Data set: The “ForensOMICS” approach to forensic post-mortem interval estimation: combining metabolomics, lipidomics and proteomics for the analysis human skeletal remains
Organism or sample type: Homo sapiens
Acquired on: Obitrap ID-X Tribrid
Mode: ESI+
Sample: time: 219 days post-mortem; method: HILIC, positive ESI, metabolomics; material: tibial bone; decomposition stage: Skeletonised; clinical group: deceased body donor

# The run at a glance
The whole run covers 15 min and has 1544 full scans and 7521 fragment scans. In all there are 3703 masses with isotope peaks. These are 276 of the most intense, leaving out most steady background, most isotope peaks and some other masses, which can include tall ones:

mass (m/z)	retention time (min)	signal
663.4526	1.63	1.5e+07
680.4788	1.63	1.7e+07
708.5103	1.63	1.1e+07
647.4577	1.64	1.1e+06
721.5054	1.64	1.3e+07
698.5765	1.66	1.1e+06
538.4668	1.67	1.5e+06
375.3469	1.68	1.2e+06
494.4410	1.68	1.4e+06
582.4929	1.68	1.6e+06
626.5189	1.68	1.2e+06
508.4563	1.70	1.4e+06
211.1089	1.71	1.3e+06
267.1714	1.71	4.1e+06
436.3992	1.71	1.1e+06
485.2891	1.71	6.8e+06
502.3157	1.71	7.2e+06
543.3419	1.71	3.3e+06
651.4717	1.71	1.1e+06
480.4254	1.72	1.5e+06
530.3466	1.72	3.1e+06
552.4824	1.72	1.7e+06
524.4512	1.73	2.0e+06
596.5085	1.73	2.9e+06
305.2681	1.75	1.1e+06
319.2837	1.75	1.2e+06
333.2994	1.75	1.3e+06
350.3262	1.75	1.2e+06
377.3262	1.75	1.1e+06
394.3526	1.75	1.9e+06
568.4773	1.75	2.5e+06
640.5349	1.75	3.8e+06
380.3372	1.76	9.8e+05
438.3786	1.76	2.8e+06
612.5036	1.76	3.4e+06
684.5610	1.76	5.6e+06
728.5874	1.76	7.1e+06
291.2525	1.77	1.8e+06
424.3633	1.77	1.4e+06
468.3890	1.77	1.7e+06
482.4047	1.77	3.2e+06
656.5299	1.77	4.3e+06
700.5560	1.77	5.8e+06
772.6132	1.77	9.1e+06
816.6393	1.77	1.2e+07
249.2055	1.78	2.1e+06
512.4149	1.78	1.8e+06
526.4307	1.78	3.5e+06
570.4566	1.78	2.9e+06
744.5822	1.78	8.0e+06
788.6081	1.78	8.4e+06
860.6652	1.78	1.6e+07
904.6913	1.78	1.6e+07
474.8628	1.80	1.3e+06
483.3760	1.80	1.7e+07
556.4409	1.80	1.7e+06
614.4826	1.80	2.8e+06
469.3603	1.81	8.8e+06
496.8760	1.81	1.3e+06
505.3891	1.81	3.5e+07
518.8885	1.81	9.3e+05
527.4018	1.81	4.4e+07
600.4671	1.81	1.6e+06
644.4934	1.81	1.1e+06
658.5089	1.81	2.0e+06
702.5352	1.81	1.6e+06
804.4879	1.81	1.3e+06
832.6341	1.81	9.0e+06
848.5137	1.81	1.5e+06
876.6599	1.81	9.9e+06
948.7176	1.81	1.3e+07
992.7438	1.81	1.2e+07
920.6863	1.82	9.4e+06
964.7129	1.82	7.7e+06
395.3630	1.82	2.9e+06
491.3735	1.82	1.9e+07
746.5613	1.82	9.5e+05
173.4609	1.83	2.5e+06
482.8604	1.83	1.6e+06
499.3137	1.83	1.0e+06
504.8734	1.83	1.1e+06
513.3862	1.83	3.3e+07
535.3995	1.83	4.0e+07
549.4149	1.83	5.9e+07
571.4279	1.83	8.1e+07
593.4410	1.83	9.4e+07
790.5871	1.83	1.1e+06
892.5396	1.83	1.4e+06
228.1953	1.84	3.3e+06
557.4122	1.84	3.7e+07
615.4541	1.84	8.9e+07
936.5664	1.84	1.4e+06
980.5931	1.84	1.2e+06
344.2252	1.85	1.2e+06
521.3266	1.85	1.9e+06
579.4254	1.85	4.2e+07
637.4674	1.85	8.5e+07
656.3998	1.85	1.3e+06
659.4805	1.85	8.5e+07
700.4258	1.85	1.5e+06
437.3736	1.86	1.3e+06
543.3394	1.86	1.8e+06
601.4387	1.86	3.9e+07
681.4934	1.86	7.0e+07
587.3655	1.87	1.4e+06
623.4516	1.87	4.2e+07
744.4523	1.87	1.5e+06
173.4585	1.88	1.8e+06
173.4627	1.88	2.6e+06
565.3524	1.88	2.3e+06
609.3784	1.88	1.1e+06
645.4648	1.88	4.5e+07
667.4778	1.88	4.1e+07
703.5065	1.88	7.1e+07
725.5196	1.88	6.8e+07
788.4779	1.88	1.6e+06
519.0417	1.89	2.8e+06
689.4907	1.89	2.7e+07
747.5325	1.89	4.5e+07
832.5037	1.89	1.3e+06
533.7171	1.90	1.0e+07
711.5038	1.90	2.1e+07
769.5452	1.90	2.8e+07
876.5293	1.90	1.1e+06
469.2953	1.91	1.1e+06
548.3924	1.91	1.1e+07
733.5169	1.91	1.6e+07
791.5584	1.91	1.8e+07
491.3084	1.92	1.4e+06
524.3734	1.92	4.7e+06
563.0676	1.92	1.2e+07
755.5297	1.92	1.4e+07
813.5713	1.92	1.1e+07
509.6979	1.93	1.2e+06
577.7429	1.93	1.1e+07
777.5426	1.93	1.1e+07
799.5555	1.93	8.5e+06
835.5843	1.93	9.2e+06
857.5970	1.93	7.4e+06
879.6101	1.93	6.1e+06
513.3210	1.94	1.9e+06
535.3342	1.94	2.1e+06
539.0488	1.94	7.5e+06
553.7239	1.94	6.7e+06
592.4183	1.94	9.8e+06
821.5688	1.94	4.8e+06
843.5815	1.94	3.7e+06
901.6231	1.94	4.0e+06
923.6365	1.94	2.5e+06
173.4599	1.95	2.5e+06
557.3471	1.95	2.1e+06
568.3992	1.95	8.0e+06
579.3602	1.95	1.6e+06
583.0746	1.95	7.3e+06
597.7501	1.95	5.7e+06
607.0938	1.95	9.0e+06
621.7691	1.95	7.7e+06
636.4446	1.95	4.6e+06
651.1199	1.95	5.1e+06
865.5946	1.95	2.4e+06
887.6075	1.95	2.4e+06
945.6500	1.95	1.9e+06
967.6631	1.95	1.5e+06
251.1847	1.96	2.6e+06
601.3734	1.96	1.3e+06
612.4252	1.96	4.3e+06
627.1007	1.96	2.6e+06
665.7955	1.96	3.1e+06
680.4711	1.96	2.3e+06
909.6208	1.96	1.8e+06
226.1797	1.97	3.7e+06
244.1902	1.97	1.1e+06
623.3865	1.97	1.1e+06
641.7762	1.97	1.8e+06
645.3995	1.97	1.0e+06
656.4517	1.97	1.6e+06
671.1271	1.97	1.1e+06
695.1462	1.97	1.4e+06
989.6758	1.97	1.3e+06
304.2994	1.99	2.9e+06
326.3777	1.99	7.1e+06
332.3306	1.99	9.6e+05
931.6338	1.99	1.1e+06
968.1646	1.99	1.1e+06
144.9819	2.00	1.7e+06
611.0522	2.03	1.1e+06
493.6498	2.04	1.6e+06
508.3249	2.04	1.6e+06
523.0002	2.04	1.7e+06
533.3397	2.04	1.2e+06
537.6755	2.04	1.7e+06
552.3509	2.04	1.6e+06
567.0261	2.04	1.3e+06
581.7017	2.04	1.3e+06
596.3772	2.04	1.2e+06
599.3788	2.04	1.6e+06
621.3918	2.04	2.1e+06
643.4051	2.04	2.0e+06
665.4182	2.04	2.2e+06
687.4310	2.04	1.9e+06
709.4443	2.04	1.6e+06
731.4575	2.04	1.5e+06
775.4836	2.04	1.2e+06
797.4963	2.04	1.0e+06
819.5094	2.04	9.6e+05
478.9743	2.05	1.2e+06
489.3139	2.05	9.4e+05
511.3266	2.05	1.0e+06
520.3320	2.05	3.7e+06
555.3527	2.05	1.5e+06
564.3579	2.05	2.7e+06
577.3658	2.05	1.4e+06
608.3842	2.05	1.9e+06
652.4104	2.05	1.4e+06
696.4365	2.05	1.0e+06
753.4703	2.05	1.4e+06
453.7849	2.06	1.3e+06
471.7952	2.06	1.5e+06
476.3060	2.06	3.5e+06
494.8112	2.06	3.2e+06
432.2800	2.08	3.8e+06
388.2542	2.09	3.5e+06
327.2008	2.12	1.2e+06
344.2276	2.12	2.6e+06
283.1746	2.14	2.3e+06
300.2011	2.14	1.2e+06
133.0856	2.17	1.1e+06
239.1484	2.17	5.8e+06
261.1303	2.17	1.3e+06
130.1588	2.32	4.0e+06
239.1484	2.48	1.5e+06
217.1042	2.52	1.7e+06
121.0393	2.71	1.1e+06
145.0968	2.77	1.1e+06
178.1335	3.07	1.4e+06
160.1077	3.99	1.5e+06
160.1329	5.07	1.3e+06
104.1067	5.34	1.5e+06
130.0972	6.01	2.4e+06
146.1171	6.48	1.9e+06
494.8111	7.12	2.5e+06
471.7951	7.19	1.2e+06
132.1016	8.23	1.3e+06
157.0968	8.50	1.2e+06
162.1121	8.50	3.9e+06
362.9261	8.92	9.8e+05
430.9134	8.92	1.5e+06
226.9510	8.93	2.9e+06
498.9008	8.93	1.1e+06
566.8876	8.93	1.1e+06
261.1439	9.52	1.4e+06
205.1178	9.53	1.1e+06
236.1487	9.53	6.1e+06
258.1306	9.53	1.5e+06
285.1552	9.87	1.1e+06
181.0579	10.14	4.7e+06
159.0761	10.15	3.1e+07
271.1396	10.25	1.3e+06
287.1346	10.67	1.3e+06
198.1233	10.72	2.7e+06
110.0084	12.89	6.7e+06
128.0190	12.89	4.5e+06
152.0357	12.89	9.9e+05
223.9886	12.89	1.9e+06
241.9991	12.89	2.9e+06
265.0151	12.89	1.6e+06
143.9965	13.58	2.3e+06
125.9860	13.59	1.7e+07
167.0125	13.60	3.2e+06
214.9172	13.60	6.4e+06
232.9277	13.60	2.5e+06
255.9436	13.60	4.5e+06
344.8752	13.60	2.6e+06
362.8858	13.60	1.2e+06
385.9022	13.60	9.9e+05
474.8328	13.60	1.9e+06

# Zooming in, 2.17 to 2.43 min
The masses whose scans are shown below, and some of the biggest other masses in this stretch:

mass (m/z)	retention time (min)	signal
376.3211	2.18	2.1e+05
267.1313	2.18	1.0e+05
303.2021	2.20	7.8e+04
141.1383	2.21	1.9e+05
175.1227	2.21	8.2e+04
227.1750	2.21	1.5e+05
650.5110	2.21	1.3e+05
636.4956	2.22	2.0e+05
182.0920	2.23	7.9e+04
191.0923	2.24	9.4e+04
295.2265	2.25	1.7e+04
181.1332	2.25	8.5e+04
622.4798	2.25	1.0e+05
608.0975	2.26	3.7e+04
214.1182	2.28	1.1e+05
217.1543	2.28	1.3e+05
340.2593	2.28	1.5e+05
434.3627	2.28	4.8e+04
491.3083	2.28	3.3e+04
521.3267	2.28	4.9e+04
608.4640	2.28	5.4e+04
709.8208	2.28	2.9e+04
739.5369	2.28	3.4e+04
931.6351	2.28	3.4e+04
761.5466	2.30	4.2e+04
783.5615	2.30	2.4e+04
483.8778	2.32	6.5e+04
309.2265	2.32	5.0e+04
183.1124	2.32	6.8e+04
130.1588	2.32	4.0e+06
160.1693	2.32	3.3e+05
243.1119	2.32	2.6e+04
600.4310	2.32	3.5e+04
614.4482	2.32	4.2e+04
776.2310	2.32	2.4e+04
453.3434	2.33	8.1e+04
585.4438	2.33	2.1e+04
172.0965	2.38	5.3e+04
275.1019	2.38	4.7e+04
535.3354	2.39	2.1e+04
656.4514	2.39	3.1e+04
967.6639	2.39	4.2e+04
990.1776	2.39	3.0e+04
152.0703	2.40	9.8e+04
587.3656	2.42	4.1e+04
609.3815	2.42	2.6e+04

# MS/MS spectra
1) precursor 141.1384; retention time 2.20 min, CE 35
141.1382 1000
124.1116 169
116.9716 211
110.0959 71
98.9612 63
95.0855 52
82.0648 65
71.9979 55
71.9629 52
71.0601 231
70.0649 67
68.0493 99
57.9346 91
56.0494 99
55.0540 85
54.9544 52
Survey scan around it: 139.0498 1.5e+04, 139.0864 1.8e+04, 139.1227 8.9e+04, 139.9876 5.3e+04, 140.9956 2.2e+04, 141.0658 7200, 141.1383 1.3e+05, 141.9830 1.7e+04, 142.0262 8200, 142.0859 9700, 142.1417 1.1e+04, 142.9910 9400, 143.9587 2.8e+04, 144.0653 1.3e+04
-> C8H17N2+; most likely C8H16N2 as [M+H]+. No structure assigned. (p = 0.82).
Peak assignments:
- 55.0540 = C4H7+
- 56.0494 = C3H6N+
- 68.0493 = C4H6N+
- 70.0649 = C4H8N+
- 71.0601 = C3H7N2+
- 82.0648 = C5H8N+
- 95.0855 = C7H11+
- 110.0959 = C7H12N+
- 124.1116 = C8H14N+
- 141.1382 = C8H17N2+ (precursor)

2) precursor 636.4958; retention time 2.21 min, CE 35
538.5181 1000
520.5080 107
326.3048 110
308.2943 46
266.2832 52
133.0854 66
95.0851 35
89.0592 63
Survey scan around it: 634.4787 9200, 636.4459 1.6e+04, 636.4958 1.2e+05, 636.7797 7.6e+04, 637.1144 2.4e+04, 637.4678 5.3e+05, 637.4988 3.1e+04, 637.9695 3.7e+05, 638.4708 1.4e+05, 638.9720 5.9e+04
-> C34H71NO7P+; most likely C34H70NO7P as [M+H]+. No structure assigned. (p = 0.88). Likely class: Sphingolipids.
Peak assignments:
- 266.2832 = C18H36N+
- 308.2943 = C20H38NO+
- 326.3048 = C20H40NO2+
- 538.5181 = C34H68NO3+

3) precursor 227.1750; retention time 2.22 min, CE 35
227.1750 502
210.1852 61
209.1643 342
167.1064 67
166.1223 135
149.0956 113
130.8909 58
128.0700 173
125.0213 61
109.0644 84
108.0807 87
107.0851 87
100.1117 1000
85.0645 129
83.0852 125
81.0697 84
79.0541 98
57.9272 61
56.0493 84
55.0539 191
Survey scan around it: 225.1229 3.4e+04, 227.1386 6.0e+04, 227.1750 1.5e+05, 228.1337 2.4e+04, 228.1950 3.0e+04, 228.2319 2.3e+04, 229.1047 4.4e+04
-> Composition C12H23N2O2+; not identified further. Possibly formed in the source. (p = 0.99).
Peak assignments:
- 55.0539 = C4H7+
- 56.0493 = C3H6N+
- 79.0541 = C6H7+
- 81.0697 = C6H9+
- 83.0852 = C6H11+
- 85.0645 = C5H9O+
- 100.1117 = C6H14N+
- 107.0851 = C8H11+
- 108.0807 = C7H10N+
- 109.0644 = C7H9O+
- 128.0700 = C6H10NO2+
- 149.0956 = C10H13O+
- 166.1223 = C10H16NO+
- 167.1064 = C10H15O2+
- 209.1643 = C12H21N2O+
- 227.1750 = C12H23N2O2+ (precursor)

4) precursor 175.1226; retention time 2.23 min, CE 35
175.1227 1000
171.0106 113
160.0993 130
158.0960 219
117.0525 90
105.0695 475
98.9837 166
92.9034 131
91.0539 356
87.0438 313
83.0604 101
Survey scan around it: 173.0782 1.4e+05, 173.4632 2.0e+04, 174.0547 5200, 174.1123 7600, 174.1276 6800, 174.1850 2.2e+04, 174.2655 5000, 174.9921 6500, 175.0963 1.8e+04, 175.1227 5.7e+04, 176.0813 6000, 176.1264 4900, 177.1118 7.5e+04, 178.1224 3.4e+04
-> C11H15N2+; most likely C11H14N2 as [M+H]+. No structure assigned. (p = 0.70).
Peak assignments:
- 83.0604 = C4H7N2+
- 91.0539 = C7H7+
- 105.0695 = C8H9+
- 158.0960 = C11H12N+
- 160.0993 = C10H12N2+•
- 175.1227 = C11H15N2+ (precursor)

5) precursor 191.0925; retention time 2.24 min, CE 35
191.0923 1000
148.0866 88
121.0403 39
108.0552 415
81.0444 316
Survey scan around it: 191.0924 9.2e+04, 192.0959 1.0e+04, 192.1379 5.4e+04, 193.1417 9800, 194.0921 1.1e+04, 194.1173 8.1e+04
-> C9H11N4O+; most likely C9H10N4O as [M+H]+. No structure assigned. (p = 0.93).
Peak assignments:
- 81.0444 = C4H5N2+
- 108.0552 = C5H6N3+
- 148.0866 = C8H10N3+
- 191.0923 = C9H11N4O+ (precursor)

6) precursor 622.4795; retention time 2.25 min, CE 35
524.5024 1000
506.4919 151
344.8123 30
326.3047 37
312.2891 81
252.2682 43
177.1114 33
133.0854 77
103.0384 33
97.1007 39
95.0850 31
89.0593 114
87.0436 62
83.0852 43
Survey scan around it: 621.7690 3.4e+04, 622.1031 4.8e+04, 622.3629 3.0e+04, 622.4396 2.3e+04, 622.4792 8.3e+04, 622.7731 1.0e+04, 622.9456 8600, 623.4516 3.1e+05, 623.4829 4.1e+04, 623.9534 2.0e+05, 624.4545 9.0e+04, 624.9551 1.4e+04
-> C33H69NO7P+; most likely C33H68NO7P as [M+H]+. No structure assigned. (p = 0.78) The spectrum may be mixed.
Peak assignments:
- 83.0852 = C6H11+
- 87.0436 = C4H7O2+
- 252.2682 = C17H34N+
- 312.2891 = C19H38NO2+
- 524.5024 = C33H66NO3+

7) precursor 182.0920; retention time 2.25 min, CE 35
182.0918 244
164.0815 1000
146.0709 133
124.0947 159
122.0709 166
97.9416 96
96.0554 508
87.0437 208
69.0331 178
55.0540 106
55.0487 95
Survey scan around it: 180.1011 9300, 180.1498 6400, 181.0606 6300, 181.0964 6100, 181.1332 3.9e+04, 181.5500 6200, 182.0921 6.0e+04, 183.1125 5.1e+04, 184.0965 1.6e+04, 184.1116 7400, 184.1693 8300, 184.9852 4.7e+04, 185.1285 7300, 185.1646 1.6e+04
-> Composition C8H12N3O2+; not identified further. (p = 1.00).
Peak assignments:
- 55.0540 = C4H7+
- 69.0331 = C4H5O+
- 87.0437 = C4H7O2+
- 96.0554 = C4H6N3+
- 122.0709 = C6H8N3+
- 146.0709 = C8H8N3+
- 164.0815 = C8H10N3O+
- 182.0918 = C8H12N3O2+ (precursor)

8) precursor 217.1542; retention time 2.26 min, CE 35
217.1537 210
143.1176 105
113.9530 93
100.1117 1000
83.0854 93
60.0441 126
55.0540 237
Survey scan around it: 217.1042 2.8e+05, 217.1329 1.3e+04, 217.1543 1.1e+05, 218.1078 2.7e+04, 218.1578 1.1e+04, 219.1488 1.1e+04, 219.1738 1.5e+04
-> Composition C10H21N2O3+; not identified further. (p = 0.97). Likely class: Carboxylic acids and derivatives.
Peak assignments:
- 55.0540 = C4H7+
- 60.0441 = C2H6NO+
- 83.0854 = C6H11+
- 100.1117 = C6H14N+
- 143.1176 = C7H15N2O+
- 217.1537 = C10H21N2O3+ (precursor)

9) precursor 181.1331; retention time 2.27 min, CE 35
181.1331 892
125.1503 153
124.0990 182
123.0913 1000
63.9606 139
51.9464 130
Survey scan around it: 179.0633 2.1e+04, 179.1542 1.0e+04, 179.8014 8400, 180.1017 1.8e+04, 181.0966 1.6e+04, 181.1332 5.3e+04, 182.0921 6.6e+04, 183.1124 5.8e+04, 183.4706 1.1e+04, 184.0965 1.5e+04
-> C10H17N2O+; most likely C10H16N2O as [M+H]+. No structure assigned. (p = 0.81).
Peak assignments:
- 123.0913 = C7H11N2+
- 181.1331 = C10H17N2O+ (precursor)

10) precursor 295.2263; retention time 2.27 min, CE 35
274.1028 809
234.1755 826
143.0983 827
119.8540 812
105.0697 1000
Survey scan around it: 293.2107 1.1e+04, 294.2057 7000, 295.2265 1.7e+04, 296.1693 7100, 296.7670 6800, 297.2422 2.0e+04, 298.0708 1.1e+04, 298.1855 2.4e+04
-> Best ion formula, uncertain: C18H31O3+. Much of the strong signal is not assigned to this ion.

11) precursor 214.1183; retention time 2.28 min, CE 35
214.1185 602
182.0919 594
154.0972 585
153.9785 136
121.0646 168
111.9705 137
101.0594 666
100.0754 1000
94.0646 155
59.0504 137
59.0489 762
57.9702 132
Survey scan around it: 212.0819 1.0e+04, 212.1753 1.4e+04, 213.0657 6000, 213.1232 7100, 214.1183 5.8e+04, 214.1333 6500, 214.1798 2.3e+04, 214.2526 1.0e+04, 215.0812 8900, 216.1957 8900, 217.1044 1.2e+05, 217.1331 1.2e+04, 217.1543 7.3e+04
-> C9H16N3O3+; most likely C9H15N3O3 as [M+H]+. No structure assigned. (p = 0.91).
Peak assignments:
- 59.0489 = C3H7O+
- 94.0646 = C6H8N+
- 100.0754 = C5H10NO+
- 101.0594 = C5H9O2+
- 121.0646 = C8H9O+
- 154.0972 = C7H12N3O+
- 182.0919 = C8H12N3O2+
- 214.1185 = C9H16N3O3+ (precursor)

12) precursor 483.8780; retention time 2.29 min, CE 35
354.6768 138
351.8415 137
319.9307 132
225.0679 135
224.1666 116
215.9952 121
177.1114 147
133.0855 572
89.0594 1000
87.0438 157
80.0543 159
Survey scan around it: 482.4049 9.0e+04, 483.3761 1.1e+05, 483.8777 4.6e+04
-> Not annotated. The spectrum may be mixed.

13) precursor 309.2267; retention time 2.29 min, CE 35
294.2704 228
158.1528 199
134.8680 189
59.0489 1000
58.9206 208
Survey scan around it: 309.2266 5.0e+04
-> [M+H]+ of C15H32O6; best candidate, uncertain: PPG (5), CC(O)COC(C)COC(C)COC(C)COC(C)CO. (p = 0.52).
Peak assignments:
- 59.0489 = C3H7O+
Structure candidates for C15H32O6 [M+H]+, most likely first:
- PPG (5), CC(O)COC(C)COC(C)COC(C)COC(C)CO 0.52
- something else 0.48

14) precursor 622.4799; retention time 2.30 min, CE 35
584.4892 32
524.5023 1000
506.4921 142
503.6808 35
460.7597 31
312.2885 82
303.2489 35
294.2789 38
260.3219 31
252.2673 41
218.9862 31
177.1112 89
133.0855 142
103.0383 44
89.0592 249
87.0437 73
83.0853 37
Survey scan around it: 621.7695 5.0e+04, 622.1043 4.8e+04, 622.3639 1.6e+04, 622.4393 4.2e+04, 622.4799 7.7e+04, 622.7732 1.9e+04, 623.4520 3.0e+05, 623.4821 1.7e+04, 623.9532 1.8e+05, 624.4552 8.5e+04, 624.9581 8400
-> C33H69NO7P+; most likely C33H68NO7P as [M+H]+. No structure assigned. (p = 0.79) The spectrum may be mixed.
Peak assignments:
- 87.0437 = C4H7O2+
- 103.0383 = C4H7O3+
- 252.2673 = C17H34N+
- 312.2885 = C19H38NO2+
- 524.5023 = C33H66NO3+

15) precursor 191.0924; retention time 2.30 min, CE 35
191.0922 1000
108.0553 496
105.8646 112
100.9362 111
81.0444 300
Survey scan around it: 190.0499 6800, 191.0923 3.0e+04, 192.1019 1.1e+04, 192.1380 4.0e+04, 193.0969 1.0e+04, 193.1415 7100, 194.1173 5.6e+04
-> C9H11N4O+; most likely C9H10N4O as [M+H]+. No structure assigned. (p = 0.89).
Peak assignments:
- 81.0444 = C4H5N2+
- 108.0553 = C5H6N3+
- 191.0922 = C9H11N4O+ (precursor)

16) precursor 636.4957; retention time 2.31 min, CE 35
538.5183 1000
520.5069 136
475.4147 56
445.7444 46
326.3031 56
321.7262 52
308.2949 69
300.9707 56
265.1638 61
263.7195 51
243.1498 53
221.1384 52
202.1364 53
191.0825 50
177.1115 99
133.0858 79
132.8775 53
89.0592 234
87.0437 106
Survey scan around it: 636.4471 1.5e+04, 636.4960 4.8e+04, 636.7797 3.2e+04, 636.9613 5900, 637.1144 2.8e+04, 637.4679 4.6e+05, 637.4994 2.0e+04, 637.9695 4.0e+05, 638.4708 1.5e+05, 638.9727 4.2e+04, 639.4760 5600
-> C34H71NO7P+; most likely C34H70NO7P as [M+H]+. No structure assigned. (p = 0.85) Likely class: Sphingolipids. The spectrum may be mixed.
Peak assignments:
- 87.0437 = C4H7O2+
- 191.0825 = C8H16O3P+
- 326.3031 = C20H40NO2+
- 538.5183 = C34H68NO3+

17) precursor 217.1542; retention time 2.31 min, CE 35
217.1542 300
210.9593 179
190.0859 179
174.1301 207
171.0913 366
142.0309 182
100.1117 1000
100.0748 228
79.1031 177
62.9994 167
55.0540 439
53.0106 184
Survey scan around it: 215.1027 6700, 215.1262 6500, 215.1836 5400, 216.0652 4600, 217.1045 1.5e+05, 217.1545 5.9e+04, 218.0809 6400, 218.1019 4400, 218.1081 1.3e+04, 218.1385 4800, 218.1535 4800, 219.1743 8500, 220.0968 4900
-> Composition C10H21N2O3+; not identified further. (p = 0.96) Likely class: Carboxylic acids and derivatives. A better scan would help confirm this. The spectrum may be mixed.
Peak assignments:
- 55.0540 = C4H7+
- 100.0748 = C5H10NO+
- 100.1117 = C6H14N+
- 217.1542 = C10H21N2O3+ (precursor)

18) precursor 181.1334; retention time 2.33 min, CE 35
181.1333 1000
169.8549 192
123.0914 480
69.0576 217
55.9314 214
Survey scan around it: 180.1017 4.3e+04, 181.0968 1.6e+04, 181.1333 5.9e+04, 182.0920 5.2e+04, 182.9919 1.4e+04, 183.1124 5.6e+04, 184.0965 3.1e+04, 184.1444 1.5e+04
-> C10H17N2O+; most likely C10H16N2O as [M+H]+. No structure assigned. (p = 0.77).
Peak assignments:
- 123.0914 = C7H11N2+
- 181.1333 = C10H17N2O+ (precursor)

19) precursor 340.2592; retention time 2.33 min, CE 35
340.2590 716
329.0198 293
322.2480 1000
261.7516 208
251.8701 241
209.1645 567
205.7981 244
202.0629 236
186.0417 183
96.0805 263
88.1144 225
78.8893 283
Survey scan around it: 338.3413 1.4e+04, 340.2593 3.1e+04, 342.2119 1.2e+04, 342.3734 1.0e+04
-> Best ion formula, uncertain: C18H34N3O3+.

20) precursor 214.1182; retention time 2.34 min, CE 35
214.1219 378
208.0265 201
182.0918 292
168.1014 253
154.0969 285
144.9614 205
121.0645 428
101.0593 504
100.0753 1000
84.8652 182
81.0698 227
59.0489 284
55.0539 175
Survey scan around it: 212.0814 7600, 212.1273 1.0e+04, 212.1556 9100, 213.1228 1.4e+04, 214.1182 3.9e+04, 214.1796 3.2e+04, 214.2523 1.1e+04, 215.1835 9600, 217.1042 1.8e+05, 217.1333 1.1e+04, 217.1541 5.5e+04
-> Best ion formula, uncertain: C9H16N3O3+. (p = 0.86) The spectrum may be mixed.
Peak assignments:
- 55.0539 = C4H7+
- 59.0489 = C3H7O+
- 81.0698 = C6H9+
- 100.0753 = C5H10NO+
- 101.0593 = C5H9O2+
- 121.0645 = C8H9O+
- 154.0969 = C7H12N3O+
- 182.0918 = C8H12N3O2+

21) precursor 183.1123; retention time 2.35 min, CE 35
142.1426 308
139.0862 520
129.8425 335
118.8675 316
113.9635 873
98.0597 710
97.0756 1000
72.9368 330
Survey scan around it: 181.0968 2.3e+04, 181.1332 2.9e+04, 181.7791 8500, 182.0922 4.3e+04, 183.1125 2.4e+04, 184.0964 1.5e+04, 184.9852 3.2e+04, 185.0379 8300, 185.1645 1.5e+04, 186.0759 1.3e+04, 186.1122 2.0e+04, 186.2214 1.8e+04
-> Best ion formula, uncertain: C9H15N2O2+. The call may need more than this one scan. (p = 0.82).
Peak assignments:
- 97.0756 = C5H9N2+
- 98.0597 = C5H8NO+
- 139.0862 = C7H11N2O+

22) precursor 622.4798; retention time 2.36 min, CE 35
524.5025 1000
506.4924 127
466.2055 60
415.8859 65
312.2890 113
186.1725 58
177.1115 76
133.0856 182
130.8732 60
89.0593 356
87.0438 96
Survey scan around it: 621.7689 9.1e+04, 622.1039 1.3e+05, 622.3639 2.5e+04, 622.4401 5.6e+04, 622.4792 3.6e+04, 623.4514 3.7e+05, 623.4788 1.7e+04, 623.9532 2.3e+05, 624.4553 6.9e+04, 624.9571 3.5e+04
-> C33H69NO7P+; most likely C33H68NO7P as [M+H]+. No structure assigned. (p = 0.79) The spectrum may be mixed.
Peak assignments:
- 87.0438 = C4H7O2+
- 312.2890 = C19H38NO2+
- 524.5025 = C33H66NO3+

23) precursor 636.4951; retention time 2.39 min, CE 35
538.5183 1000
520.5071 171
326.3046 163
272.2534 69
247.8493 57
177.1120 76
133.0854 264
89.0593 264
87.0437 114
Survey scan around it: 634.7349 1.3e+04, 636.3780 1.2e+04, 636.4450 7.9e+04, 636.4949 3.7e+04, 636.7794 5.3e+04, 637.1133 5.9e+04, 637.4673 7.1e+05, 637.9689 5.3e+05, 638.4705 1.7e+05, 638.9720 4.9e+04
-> C34H71NO7P+; most likely C34H70NO7P as [M+H]+. No structure assigned. (p = 0.88) Likely class: Sphingolipids. The spectrum may be mixed.
Peak assignments:
- 87.0437 = C4H7O2+
- 326.3046 = C20H40NO2+
- 538.5183 = C34H68NO3+

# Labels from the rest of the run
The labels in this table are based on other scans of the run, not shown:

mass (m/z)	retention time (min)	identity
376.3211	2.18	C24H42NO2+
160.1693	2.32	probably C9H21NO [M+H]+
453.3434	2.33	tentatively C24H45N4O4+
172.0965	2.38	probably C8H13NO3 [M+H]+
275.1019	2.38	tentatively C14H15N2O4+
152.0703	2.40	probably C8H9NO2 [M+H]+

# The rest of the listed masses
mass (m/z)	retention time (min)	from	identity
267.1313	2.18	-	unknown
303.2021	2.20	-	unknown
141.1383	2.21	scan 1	probably C8H16N2 [M+H]+
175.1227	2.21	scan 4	probably C11H14N2 [M+H]+
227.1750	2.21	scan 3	C12H23N2O2+
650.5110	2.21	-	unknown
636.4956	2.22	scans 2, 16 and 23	probably C34H70NO7P [M+H]+
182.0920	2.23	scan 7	C8H12N3O2+
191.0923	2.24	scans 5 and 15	probably C9H10N4O [M+H]+
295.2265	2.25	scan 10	tentatively C18H31O3+ (the spectrum may be mixed)
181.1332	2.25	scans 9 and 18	probably C10H16N2O [M+H]+
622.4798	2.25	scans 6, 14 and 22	probably C33H68NO7P [M+H]+ (the spectrum may be mixed)
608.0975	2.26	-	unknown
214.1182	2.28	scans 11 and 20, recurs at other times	probably C9H15N3O3 [M+H]+ (perhaps background, or a peak's tail)
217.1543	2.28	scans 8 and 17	C10H21N2O3+
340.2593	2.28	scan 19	tentatively C18H34N3O3+
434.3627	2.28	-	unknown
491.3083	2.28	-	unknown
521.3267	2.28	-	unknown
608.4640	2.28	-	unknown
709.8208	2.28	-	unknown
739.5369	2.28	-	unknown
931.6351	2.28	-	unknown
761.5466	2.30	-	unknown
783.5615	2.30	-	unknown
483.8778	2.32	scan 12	unknown
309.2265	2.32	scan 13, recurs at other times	tentatively PPG (5), C15H32O6 [M+H]+, usually a lab contaminant (perhaps background, or a peak's tail)
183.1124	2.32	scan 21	tentatively C9H15N2O2+
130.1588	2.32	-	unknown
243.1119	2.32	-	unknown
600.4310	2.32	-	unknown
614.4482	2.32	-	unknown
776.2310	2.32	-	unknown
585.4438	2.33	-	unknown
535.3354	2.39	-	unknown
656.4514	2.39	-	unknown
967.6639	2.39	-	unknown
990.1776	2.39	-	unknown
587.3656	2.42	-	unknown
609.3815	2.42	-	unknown